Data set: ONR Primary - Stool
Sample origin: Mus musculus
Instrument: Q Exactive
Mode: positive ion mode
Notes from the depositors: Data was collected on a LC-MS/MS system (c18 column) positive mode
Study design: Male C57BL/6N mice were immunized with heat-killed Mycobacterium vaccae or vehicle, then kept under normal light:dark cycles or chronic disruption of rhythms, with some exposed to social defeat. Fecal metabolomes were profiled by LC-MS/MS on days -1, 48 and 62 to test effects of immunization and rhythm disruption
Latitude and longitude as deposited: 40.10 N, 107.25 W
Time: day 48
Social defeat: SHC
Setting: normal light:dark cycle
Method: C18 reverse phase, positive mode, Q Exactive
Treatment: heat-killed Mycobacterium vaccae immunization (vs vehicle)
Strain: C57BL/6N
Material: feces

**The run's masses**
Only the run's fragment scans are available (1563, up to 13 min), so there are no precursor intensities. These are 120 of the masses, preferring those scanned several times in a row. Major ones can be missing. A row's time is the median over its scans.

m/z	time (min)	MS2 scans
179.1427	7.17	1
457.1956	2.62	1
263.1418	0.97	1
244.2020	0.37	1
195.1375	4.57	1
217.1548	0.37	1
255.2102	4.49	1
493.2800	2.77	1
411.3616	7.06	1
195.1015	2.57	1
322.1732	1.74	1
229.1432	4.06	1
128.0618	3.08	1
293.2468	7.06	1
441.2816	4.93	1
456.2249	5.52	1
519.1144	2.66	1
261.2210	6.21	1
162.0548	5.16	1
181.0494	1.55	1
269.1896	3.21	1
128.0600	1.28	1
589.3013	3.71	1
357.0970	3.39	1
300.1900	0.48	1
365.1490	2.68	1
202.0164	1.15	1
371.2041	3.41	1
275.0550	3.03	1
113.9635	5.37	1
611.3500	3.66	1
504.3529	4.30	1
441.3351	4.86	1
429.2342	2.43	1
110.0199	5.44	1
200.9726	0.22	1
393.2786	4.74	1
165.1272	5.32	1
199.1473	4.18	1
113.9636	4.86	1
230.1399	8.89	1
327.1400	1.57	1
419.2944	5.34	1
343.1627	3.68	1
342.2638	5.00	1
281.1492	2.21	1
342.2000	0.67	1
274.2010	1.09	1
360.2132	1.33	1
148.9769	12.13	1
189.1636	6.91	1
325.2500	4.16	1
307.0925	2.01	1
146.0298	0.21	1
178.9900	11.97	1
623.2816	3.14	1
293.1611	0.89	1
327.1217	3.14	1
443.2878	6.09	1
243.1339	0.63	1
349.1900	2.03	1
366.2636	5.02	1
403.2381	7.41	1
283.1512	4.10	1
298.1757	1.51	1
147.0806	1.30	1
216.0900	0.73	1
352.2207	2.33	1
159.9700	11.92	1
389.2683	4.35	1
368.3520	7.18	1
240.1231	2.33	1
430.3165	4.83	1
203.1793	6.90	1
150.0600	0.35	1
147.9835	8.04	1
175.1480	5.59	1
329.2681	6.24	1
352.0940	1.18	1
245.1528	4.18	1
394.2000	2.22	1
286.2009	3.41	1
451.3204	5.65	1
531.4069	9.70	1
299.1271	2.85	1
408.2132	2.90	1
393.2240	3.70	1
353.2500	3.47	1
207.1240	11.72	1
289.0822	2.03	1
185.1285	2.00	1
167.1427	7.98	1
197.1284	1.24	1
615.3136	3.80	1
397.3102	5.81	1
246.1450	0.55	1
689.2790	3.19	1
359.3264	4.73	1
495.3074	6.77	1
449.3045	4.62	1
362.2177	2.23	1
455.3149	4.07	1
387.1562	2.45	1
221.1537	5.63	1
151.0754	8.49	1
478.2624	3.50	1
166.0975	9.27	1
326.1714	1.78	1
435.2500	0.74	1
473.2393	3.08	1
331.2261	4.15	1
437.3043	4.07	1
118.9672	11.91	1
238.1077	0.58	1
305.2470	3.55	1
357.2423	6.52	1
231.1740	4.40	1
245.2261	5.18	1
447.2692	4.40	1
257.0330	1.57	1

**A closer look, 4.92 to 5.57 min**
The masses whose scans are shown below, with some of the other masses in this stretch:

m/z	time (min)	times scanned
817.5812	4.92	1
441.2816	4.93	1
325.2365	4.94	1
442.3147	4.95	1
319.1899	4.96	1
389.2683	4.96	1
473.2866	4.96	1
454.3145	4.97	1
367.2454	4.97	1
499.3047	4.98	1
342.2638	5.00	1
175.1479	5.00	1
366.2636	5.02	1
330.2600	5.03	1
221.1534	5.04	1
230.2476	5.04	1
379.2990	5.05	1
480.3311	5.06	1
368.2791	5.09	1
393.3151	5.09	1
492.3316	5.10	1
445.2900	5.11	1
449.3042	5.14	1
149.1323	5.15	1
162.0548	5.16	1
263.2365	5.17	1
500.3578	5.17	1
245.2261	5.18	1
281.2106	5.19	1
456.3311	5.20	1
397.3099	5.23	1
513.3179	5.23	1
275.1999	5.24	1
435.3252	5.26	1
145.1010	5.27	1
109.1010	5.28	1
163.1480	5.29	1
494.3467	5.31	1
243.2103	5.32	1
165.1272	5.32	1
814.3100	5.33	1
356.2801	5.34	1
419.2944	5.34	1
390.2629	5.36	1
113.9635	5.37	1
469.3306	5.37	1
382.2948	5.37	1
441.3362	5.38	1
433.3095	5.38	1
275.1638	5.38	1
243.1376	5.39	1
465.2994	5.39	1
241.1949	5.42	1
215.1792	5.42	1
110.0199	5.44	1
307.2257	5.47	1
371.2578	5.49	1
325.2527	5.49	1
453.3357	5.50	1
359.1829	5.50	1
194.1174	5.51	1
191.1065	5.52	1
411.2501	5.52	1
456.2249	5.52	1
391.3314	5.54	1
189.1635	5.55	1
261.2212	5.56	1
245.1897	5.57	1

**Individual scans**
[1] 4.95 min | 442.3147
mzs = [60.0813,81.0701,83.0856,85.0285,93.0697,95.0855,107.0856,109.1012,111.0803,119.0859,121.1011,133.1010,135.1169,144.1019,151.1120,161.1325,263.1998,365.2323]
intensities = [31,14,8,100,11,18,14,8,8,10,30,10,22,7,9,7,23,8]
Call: Lipid: CAR 17:2;O2 (C24H43NO6, [M+H]+).
Peak formulas, by exact mass:
60.0813 = C3H10N+
81.0701 = C6H9+
83.0856 = C6H11+
85.0285 = C4H5O2+
93.0697 = C7H9+
95.0855 = C7H11+
107.0856 = C8H11+
109.1012 = C8H13+
111.0803 = C7H11O+
119.0859 = C9H11+
121.1011 = C9H13+
133.1010 = C10H13+
135.1169 = C10H15+
144.1019 = C7H14NO2+
151.1120 = C10H15O+
161.1325 = C12H17+
263.1998 = C17H27O2+ loss of C7H17NO4
365.2323 = C21H33O5+

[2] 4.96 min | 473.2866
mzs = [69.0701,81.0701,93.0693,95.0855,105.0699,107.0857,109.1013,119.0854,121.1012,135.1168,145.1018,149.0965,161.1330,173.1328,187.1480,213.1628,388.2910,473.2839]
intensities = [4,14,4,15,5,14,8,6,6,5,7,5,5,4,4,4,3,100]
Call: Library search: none. Ranked ion formulas (unconfirmed): C21H46O9P+, score 0.22. Fragments with one fitting formula: 173.1328 C13H17+, 161.1330 C12H17+, 149.0965 C10H13O+, 145.1018 C11H13+, 135.1168 C10H15+, 121.1012 C9H13+, 119.0854 C9H11+, 109.1013 C8H13+, 107.0857 C8H11+, 105.0699 C8H9+, 95.0855 C7H11+, 93.0693 C7H9+, 81.0701 C6H9+, 69.0701 C5H9+.

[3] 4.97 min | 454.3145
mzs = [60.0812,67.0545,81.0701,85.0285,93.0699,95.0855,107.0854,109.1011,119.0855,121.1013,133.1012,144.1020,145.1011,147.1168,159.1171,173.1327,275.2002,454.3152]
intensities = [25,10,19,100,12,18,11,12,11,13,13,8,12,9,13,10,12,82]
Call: acylcarnitine; CAR 18:3;O2; C25H43NO6; [M+H]+. Only the carbons, unsaturation and extra oxygens of the chain are known.
Peak formulas, by exact mass:
60.0812 = C3H10N+
67.0545 = C5H7+
81.0701 = C6H9+
85.0285 = C4H5O2+
93.0699 = C7H9+
95.0855 = C7H11+
107.0854 = C8H11+
109.1011 = C8H13+
119.0855 = C9H11+
121.1013 = C9H13+
133.1012 = C10H13+
144.1020 = C7H14NO2+
145.1011 = C11H13+
147.1168 = C11H15+
159.1171 = C12H15+
173.1327 = C13H17+
275.2002 = C18H27O2+ loss of C7H17NO4
454.3152 = C25H44NO6+ (precursor)

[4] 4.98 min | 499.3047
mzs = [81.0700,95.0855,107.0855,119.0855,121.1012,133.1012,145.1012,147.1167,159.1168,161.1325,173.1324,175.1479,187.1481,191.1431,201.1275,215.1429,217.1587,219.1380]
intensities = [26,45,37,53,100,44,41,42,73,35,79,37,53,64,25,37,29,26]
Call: The ion is C30H43O6+. Likely class: Prenol lipids.
Peak formulas, by exact mass:
81.0700 = C6H9+
95.0855 = C7H11+
107.0855 = C8H11+
119.0855 = C9H11+
121.1012 = C9H13+
133.1012 = C10H13+
145.1012 = C11H13+
147.1167 = C11H15+
159.1168 = C12H15+
161.1325 = C12H17+
173.1324 = C13H17+
175.1479 = C13H19+
187.1481 = C14H19+
191.1431 = C13H19O+
201.1275 = C14H17O+
215.1429 = C15H19O+
217.1587 = C15H21O+
219.1380 = C14H19O2+

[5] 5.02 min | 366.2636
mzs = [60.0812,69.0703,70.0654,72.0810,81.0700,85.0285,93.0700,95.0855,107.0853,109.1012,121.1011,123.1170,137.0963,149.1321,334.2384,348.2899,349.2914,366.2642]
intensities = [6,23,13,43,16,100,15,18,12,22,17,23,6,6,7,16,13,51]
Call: Fragments are those of a acylcarnitine. Mass fits CAR 14:3, C21H35NO4, as [M+H]+.
Peak formulas, by exact mass:
60.0812 = C3H10N+
69.0703 = C5H9+
70.0654 = C4H8N+
72.0810 = C4H10N+
81.0700 = C6H9+
85.0285 = C4H5O2+
93.0700 = C7H9+
95.0855 = C7H11+
107.0853 = C8H11+
109.1012 = C8H13+
121.1011 = C9H13+
123.1170 = C9H15+
137.0963 = C9H13O+
149.1321 = C11H17+
334.2384 = C20H32NO3+ loss of CH4O
366.2642 = C21H36NO4+ (precursor)

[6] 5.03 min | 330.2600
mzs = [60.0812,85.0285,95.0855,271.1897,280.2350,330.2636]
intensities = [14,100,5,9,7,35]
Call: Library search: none. No formula scored well. Fragments with one fitting formula: 95.0855 C7H11+, 85.0285 C4H5O2+, 60.0812 C3H10N+.

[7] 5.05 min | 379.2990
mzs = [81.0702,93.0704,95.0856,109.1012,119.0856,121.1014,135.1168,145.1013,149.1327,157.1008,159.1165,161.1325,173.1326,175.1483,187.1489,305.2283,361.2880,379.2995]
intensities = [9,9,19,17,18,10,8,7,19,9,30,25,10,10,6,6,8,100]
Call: Best ion formula, uncertain: C27H39O+.
Peak formulas, by exact mass:
81.0702 = C6H9+
93.0704 = C7H9+
95.0856 = C7H11+
109.1012 = C8H13+
119.0856 = C9H11+
121.1014 = C9H13+
135.1168 = C10H15+
145.1013 = C11H13+
149.1327 = C11H17+
157.1008 = C12H13+
159.1165 = C12H15+
161.1325 = C12H17+
173.1326 = C13H17+
175.1483 = C13H19+
187.1489 = C14H19+ loss of C13H20O
361.2880 = C27H37+ loss of H2O
379.2995 = C27H39O+ (precursor)

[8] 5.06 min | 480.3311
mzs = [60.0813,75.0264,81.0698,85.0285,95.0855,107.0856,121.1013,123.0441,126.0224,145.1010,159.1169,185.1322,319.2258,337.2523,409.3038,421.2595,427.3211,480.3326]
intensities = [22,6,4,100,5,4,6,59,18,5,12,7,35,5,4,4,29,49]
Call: CAR 20:4;O2, C27H45NO6, [M+H]+; acylcarnitine by its class-specific fragments.
Peak formulas, by exact mass:
60.0813 = C3H10N+
81.0698 = C6H9+
85.0285 = C4H5O2+
95.0855 = C7H11+
107.0856 = C8H11+
121.1013 = C9H13+
123.0441 = C7H7O2+
145.1010 = C11H13+
159.1169 = C12H15+
185.1322 = C14H17+
319.2258 = C20H31O3+ loss of C7H15NO3
337.2523 = C24H33O+
421.2595 = C24H37O6+ loss of C3H9N
480.3326 = C27H46NO6+ (precursor)

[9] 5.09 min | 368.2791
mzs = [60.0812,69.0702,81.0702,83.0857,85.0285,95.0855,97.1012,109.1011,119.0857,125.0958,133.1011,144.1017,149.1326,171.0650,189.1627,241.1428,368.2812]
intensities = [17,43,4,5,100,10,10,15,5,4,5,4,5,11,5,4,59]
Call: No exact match. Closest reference: CAR 18:2 ([M+H]+ 424.3421), shifted by -56.0626 (-C4H8). Formula C21H37NO4, [M+H]+. Most simply C4H8 fewer (shorter chain), position undetermined. The formula is firmer than the structure.
Peak formulas, by exact mass:
60.0812 = C3H10N+
69.0702 = C5H9+
81.0702 = C6H9+
83.0857 = C6H11+
85.0285 = C4H5O2+
95.0855 = C7H11+
97.1012 = C7H13+
109.1011 = C8H13+
144.1017 = C7H14NO2+
368.2812 = C21H38NO4+ (precursor)

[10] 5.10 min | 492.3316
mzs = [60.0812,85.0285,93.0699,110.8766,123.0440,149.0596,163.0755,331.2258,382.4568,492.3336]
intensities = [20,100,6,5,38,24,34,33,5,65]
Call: Ion C28H46NO6+, likely [M+H]+ of C28H45NO6; structure open. Likely class: Fatty Acyls.
Candidates for C28H45NO6 [M+H]+, with the chance of each:
C[N+](C)(C)CC(CC(=O)[O-])OC(=O)CCCCCC=CCCCCCCCc1cc(O)cc(O)c1 (in silico) 0.18
none of these 0.82
Peak formulas, by exact mass:
60.0812 = C3H10N+
85.0285 = C4H5O2+
93.0699 = C7H9+
123.0440 = C7H7O2+
149.0596 = C9H9O2+
163.0755 = C10H11O2+
331.2258 = C21H31O3+ loss of C7H15NO3
492.3336 = C28H46NO6+ (precursor)

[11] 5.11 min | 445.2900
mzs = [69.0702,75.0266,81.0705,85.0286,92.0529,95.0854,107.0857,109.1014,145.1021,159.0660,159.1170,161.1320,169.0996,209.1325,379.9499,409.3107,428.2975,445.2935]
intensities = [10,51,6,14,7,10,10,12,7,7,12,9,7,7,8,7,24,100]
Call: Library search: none. No formula scored well. Fragments with one fitting formula: 161.1320 C12H17+, 159.1170 C12H15+, 109.1014 C8H13+, 107.0857 C8H11+, 95.0854 C7H11+, 85.0286 C4H5O2+, 81.0705 C6H9+, 69.0702 C5H9+.

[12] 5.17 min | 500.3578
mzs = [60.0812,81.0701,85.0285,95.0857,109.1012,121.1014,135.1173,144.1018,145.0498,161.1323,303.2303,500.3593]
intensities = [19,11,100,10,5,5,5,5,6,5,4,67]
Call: Tentatively the lipid CAR 20:2;O3 (C27H49NO7, [M+H]+).
Peak formulas, by exact mass:
60.0812 = C3H10N+
81.0701 = C6H9+
85.0285 = C4H5O2+
95.0857 = C7H11+
109.1012 = C8H13+
121.1014 = C9H13+
135.1173 = C10H15+
144.1018 = C7H14NO2+
145.0498 = C6H9O4+
161.1323 = C12H17+
500.3593 = C27H50NO7+ (precursor)

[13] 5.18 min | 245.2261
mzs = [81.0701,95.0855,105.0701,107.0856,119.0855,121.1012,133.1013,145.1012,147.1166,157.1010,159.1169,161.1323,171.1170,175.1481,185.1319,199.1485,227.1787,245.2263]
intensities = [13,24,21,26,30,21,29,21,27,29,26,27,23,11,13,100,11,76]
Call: Best ion formula, uncertain: C18H29+.
Candidates for C18H30O [M+H-H2O]+, with the chance of each:
octadeca-7,9,12,15-tetraen-6-ol, CCC=CCC=CCC=CC=CC(O)CCCCC 0.07
octadeca-3,6,10,12-tetraen-9-ol, CCC=CCC=CCC(O)C=CC=CCCCCC 0.04
octadeca-4,6,9,12-tetraen-3-ol, CCCCCC=CCC=CCC=CC=CC(O)CC 0.03
none of these 0.86
Peak formulas, by exact mass:
81.0701 = C6H9+ loss of C12H20
95.0855 = C7H11+ loss of C11H18
105.0701 = C8H9+ loss of C10H20
107.0856 = C8H11+ loss of C10H18
119.0855 = C9H11+ loss of C9H18
121.1012 = C9H13+ loss of C9H16
133.1013 = C10H13+ loss of C8H16
145.1012 = C11H13+ loss of C7H16
147.1166 = C11H15+ loss of C7H14
159.1169 = C12H15+ loss of C6H14
161.1323 = C12H17+ loss of C6H12
175.1481 = C13H19+ loss of C5H10
245.2263 = C18H29+ (precursor)

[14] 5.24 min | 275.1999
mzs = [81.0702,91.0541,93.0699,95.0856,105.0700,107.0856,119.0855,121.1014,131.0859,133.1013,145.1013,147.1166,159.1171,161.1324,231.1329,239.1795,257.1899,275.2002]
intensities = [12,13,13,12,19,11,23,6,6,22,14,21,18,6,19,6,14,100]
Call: The ion is C18H27O2+. Likely class: Fatty Acyls.
Peak formulas, by exact mass:
81.0702 = C6H9+ loss of C12H18O2
91.0541 = C7H7+ loss of C11H20O2
93.0699 = C7H9+ loss of C11H18O2
95.0856 = C7H11+ loss of C11H16O2
105.0700 = C8H9+ loss of C10H18O2
107.0856 = C8H11+ loss of C10H16O2
119.0855 = C9H11+ loss of C9H16O2
121.1014 = C9H13+ loss of C9H14O2
131.0859 = C10H11+ loss of C8H16O2
133.1013 = C10H13+ loss of C8H14O2
145.1013 = C11H13+ loss of C7H14O2
147.1166 = C11H15+ loss of C7H12O2
159.1171 = C12H15+ loss of C6H12O2
161.1324 = C12H17+ loss of C6H10O2
239.1795 = C18H23+ loss of 2 H2O
257.1899 = C18H25O+ loss of H2O
275.2002 = C18H27O2+ (precursor)

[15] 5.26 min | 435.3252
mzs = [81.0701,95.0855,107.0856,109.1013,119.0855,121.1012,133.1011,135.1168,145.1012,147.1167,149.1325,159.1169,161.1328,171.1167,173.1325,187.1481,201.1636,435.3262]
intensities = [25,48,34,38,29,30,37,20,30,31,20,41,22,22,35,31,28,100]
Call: The ion is C30H43O2+.
Peak formulas, by exact mass:
81.0701 = C6H9+
95.0855 = C7H11+
107.0856 = C8H11+
109.1013 = C8H13+
119.0855 = C9H11+
121.1012 = C9H13+
133.1011 = C10H13+
135.1168 = C10H15+
145.1012 = C11H13+
147.1167 = C11H15+
149.1325 = C11H17+
159.1169 = C12H15+
161.1328 = C12H17+
171.1167 = C13H15+
173.1325 = C13H17+
187.1481 = C14H19+
201.1636 = C15H21+
435.3262 = C30H43O2+ (precursor)

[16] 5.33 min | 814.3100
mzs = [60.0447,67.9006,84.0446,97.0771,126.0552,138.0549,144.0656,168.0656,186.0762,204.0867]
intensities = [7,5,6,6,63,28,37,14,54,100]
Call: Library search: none. No formula scored well. Fragments with one fitting formula: 168.0656 C8H10NO3+, 144.0656 C6H10NO3+, 126.0552 C6H8NO2+, 84.0446 C4H6NO+, 60.0447 C2H6NO+.

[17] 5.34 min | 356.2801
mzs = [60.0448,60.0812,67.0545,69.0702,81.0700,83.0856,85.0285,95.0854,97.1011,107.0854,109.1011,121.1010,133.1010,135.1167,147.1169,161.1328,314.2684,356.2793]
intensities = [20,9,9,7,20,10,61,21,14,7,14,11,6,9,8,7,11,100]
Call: Fragments are those of a acylcarnitine. Mass fits CAR 13:1, C20H37NO4, as [M+H]+.
Peak formulas, by exact mass:
60.0448 = C2H6NO+
60.0812 = C3H10N+
67.0545 = C5H7+
69.0702 = C5H9+
81.0700 = C6H9+
83.0856 = C6H11+
85.0285 = C4H5O2+
95.0854 = C7H11+
97.1011 = C7H13+
107.0854 = C8H11+
109.1011 = C8H13+
121.1010 = C9H13+
133.1010 = C10H13+
135.1167 = C10H15+
147.1169 = C11H15+
161.1328 = C12H17+
314.2684 = C18H36NO3+ loss of C2H2O
356.2793 = C20H38NO4+ (precursor)

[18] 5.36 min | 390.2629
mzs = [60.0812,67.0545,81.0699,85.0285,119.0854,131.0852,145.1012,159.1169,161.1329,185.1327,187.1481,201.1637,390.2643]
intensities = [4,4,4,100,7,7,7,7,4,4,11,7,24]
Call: The ion is C23H36NO4+. Likely class: Fatty Acyls.
Peak formulas, by exact mass:
60.0812 = C3H10N+
67.0545 = C5H7+
81.0699 = C6H9+
85.0285 = C4H5O2+
119.0854 = C9H11+
131.0852 = C10H11+
145.1012 = C11H13+
159.1169 = C12H15+
161.1329 = C12H17+
185.1327 = C14H17+
187.1481 = C14H19+
201.1637 = C15H21+ loss of C8H15NO4
390.2643 = C23H36NO4+ (precursor)

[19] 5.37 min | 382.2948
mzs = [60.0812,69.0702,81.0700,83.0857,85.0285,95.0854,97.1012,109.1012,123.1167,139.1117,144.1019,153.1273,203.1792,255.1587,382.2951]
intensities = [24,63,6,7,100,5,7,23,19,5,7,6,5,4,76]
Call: Level 3: related to CAR 18:2, with -C3H6 (-42.0470 Da). Ion C22H40NO4+, neutral C22H39NO4. Probably C3H6 fewer (shorter chain); the site is not known. Treat the relationship as a lead only.
Peak formulas, by exact mass:
60.0812 = C3H10N+
69.0702 = C5H9+
81.0700 = C6H9+
83.0857 = C6H11+
85.0285 = C4H5O2+
95.0854 = C7H11+
97.1012 = C7H13+
109.1012 = C8H13+
123.1167 = C9H15+
144.1019 = C7H14NO2+
203.1792 = C15H23+ loss of C7H17NO4
382.2951 = C22H40NO4+ (precursor)

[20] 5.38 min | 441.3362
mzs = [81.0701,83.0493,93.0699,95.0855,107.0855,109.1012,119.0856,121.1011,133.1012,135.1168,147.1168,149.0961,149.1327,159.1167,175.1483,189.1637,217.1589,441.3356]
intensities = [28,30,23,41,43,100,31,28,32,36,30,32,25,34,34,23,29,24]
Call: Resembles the [M+H]+ spectrum of Enoxolone (CC1(C(=O)O)CCC2(C)CCC3(C)C(=C2C1)CC(=O)C1C2(C)CCC(O)C(C)(C)C2CCC13C, m/z 471.3469); the precursor differs by -CH2O. That gives C29H44O3 ([M+H]+). The formula is firmer than the structure.
Peak formulas, by exact mass:
81.0701 = C6H9+
83.0493 = C5H7O+
93.0699 = C7H9+
95.0855 = C7H11+
107.0855 = C8H11+
109.1012 = C8H13+
119.0856 = C9H11+
121.1011 = C9H13+
133.1012 = C10H13+
135.1168 = C10H15+
147.1168 = C11H15+
149.0961 = C10H13O+
149.1327 = C11H17+
159.1167 = C12H15+
175.1483 = C13H19+
189.1637 = C14H21+
217.1589 = C15H21O+
441.3356 = C29H45O3+ (precursor)

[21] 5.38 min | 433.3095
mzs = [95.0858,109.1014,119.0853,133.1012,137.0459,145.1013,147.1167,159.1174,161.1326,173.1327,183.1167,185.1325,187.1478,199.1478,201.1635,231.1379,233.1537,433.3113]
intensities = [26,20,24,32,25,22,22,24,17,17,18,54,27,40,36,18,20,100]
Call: The ion is C30H41O2+.
Peak formulas, by exact mass:
95.0858 = C7H11+
109.1014 = C8H13+
119.0853 = C9H11+
133.1012 = C10H13+
145.1013 = C11H13+
147.1167 = C11H15+
159.1174 = C12H15+
161.1326 = C12H17+
173.1327 = C13H17+
183.1167 = C14H15+
185.1325 = C14H17+
187.1478 = C14H19+
199.1478 = C15H19+
201.1635 = C15H21+
231.1379 = C15H19O2+
233.1537 = C15H21O2+
433.3113 = C30H41O2+ (precursor)

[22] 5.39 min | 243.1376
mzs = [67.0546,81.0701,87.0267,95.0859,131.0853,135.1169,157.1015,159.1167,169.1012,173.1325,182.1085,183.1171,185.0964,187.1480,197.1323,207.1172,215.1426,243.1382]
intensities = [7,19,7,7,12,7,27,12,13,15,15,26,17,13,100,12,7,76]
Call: The ion is C16H19O2+.
Peak formulas, by exact mass:
67.0546 = C5H7+ loss of C11H12O2
81.0701 = C6H9+ loss of C10H10O2
95.0859 = C7H11+ loss of C9H8O2
131.0853 = C10H11+ loss of C6H8O2
135.1169 = C10H15+ loss of C6H4O2
157.1015 = C12H13+ loss of C4H6O2
159.1167 = C12H15+ loss of C4H4O2
169.1012 = C13H13+ loss of C3H6O2
173.1325 = C13H17+ loss of C3H2O2
182.1085 = C14H14+•
183.1171 = C14H15+ loss of C2H4O2
185.0964 = C13H13O+ loss of C3H6O
187.1480 = C14H19+ loss of C2O2
197.1323 = C15H17+ loss of CH2O2
207.1172 = C16H15+ loss of 2 H2O
215.1426 = C15H19O+ loss of CO
243.1382 = C16H19O2+ (precursor)

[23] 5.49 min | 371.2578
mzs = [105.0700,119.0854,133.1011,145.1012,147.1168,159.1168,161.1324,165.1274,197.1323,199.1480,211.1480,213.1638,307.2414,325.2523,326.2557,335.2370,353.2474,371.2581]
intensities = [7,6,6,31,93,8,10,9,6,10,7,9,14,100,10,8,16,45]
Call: The ion is C24H35O3+. Likely class: Steroids and steroid derivatives.
Peak formulas, by exact mass:
105.0700 = C8H9+
119.0854 = C9H11+
133.1011 = C10H13+
145.1012 = C11H13+
147.1168 = C11H15+
159.1168 = C12H15+
161.1324 = C12H17+
165.1274 = C11H17O+
197.1323 = C15H17+ loss of C9H18O3
199.1480 = C15H19+ loss of C9H16O3
211.1480 = C16H19+ loss of C8H16O3
213.1638 = C16H21+ loss of C8H14O3
307.2414 = C23H31+ loss of CH2O2 + H2O
325.2523 = C23H33O+ loss of CH2O2
335.2370 = C24H31O+ loss of 2 H2O
353.2474 = C24H33O2+ loss of H2O
371.2581 = C24H35O3+ (precursor)

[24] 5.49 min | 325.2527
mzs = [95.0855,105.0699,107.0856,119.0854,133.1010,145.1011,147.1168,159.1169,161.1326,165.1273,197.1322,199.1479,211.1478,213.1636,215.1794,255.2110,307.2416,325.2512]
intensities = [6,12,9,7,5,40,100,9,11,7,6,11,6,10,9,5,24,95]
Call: The ion is C23H33O+.
Peak formulas, by exact mass:
95.0855 = C7H11+
105.0699 = C8H9+
107.0856 = C8H11+
119.0854 = C9H11+
133.1010 = C10H13+ loss of C13H20O
145.1011 = C11H13+ loss of C12H20O
147.1168 = C11H15+ loss of C12H18O
159.1169 = C12H15+ loss of C11H18O
161.1326 = C12H17+ loss of C11H16O
165.1273 = C11H17O+ loss of C12H16
197.1322 = C15H17+ loss of C8H16O
199.1479 = C15H19+ loss of C8H14O
211.1478 = C16H19+ loss of C7H14O
213.1636 = C16H21+ loss of C7H12O
215.1794 = C16H23+ loss of C7H10O
255.2110 = C19H27+ loss of C4H6O
307.2416 = C23H31+ loss of H2O
325.2512 = C23H33O+ (precursor)

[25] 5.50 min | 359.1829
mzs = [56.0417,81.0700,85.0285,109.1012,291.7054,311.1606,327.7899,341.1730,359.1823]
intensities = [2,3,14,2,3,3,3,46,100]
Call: Ion C19H28NaO5+, likely [M+Na]+ of C19H28O5; structure open.
Peak formulas, by exact mass:
81.0700 = C6H9+
85.0285 = C4H5O2+
109.1012 = C8H13+
311.1606 = C18H24NaO3+ loss of CH4O2
341.1730 = C19H26NaO4+ loss of H2O
359.1823 = C19H28NaO5+ (precursor)

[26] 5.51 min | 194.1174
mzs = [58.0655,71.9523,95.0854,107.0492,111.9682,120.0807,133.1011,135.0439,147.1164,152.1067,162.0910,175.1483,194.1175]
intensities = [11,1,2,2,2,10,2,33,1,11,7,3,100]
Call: The ion is C11H16NO2+.
Candidates, with the chance of each:
(2-acetyloxyphenyl)-trimethylazanium, CC(=O)Oc1ccccc1[N+](C)(C)C as [M]+ 0.05
Butyl 4-aminobenzoate, CCCCOC(=O)c1ccc(N)cc1 as [M+H]+ 0.05
(3-acetyloxyphenyl)-trimethylazanium, CC(=O)Oc1cccc([N+](C)(C)C)c1 as [M]+ 0.03
none of these 0.87
Peak formulas, by exact mass:
58.0655 = C3H8N+ loss of C8H8O2
95.0854 = C7H11+ loss of C4H5NO2
107.0492 = C7H7O+ loss of C4H9NO
120.0807 = C8H10N+ loss of C3H6O2
133.1011 = C10H13+ loss of CH3NO2
135.0439 = C8H7O2+ loss of C3H9N
152.1067 = C9H14NO+ loss of C2H2O
162.0910 = C10H12NO+ loss of CH4O
194.1175 = C11H16NO2+ (precursor)

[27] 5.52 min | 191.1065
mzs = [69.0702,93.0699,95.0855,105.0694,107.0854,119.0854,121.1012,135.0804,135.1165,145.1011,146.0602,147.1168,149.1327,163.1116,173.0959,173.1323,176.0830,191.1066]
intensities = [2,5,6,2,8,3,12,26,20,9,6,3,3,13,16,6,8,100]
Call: The ion is C12H15O2+.
Peak formulas, by exact mass:
69.0702 = C5H9+ loss of C7H6O2
93.0699 = C7H9+ loss of C5H6O2
95.0855 = C7H11+ loss of C5H4O2
105.0694 = C8H9+ loss of C4H6O2
107.0854 = C8H11+ loss of C4H4O2
119.0854 = C9H11+ loss of C3H4O2
121.1012 = C9H13+ loss of C3H2O2
135.0804 = C9H11O+ loss of C3H4O
135.1165 = C10H15+ loss of C2O2
145.1011 = C11H13+ loss of CH2O2
147.1168 = C11H15+ loss of CO2
163.1116 = C11H15O+ loss of CO
173.0959 = C12H13O+ loss of H2O
176.0830 = C11H12O2+•
191.1066 = C12H15O2+ (precursor)

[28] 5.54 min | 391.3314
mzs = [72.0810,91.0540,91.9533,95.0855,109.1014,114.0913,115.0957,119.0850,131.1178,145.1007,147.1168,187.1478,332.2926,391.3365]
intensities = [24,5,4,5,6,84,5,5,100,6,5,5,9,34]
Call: Ion C24H43N2O2+, likely [M+H]+ of C24H42N2O2; structure open.
Peak formulas, by exact mass:
72.0810 = C4H10N+
91.0540 = C7H7+
95.0855 = C7H11+
109.1014 = C8H13+
114.0913 = C6H12NO+
119.0850 = C9H11+
131.1178 = C6H15N2O+
145.1007 = C11H13+
147.1168 = C11H15+
187.1478 = C14H19+
391.3365 = C24H43N2O2+ (precursor)

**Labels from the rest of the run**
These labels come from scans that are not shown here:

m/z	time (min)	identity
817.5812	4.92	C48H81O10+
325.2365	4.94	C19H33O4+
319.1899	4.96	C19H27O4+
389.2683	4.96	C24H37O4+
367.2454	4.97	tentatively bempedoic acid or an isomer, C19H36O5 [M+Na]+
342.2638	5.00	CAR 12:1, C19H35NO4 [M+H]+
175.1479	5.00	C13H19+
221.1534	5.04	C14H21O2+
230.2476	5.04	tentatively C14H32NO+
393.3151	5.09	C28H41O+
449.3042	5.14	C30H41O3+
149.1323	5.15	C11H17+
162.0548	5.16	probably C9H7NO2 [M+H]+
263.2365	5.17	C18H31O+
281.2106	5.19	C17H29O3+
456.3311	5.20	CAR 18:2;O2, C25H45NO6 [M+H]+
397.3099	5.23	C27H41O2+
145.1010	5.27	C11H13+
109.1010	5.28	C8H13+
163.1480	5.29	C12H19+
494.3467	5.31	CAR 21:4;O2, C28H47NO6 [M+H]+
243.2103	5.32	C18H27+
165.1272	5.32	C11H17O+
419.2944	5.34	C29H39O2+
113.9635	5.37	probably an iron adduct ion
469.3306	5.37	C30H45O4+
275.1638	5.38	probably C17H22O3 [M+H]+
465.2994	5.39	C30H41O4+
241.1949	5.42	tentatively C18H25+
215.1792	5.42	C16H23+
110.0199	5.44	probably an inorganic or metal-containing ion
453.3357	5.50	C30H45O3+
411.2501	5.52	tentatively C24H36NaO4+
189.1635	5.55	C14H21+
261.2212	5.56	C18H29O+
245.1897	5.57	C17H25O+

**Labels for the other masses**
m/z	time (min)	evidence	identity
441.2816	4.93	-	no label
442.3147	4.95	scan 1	CAR 17:2;O2, C24H43NO6 [M+H]+
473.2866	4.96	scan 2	no label
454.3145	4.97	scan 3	CAR 18:3;O2, C25H43NO6 [M+H]+
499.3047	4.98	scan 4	C30H43O6+
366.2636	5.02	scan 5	CAR 14:3, C21H35NO4 [M+H]+
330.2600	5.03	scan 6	no label
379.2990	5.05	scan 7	tentatively C27H39O+
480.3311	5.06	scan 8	CAR 20:4;O2, C27H45NO6 [M+H]+
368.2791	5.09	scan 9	probably C21H37NO4 [M+H]+
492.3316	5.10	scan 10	probably C28H45NO6 [M+H]+
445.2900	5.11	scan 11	no label
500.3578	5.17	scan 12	tentatively CAR 20:2;O3, C27H49NO7 [M+H]+
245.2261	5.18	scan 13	tentatively C18H29+
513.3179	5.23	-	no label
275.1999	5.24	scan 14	C18H27O2+
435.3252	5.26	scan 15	C30H43O2+
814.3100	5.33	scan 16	no label
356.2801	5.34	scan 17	CAR 13:1, C20H37NO4 [M+H]+
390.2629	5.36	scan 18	C23H36NO4+
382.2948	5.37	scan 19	C22H40NO4+
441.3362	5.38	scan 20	probably C29H44O3 [M+H]+
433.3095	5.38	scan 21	C30H41O2+
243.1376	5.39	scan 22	C16H19O2+
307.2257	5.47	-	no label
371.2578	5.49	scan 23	C24H35O3+
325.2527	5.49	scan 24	C23H33O+
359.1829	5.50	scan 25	probably C19H28O5 [M+Na]+
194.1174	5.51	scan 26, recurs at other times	C11H16NO2+ (perhaps background, or a peak's tail)
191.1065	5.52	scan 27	C12H15O2+
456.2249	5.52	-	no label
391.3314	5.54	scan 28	probably C24H42N2O2 [M+H]+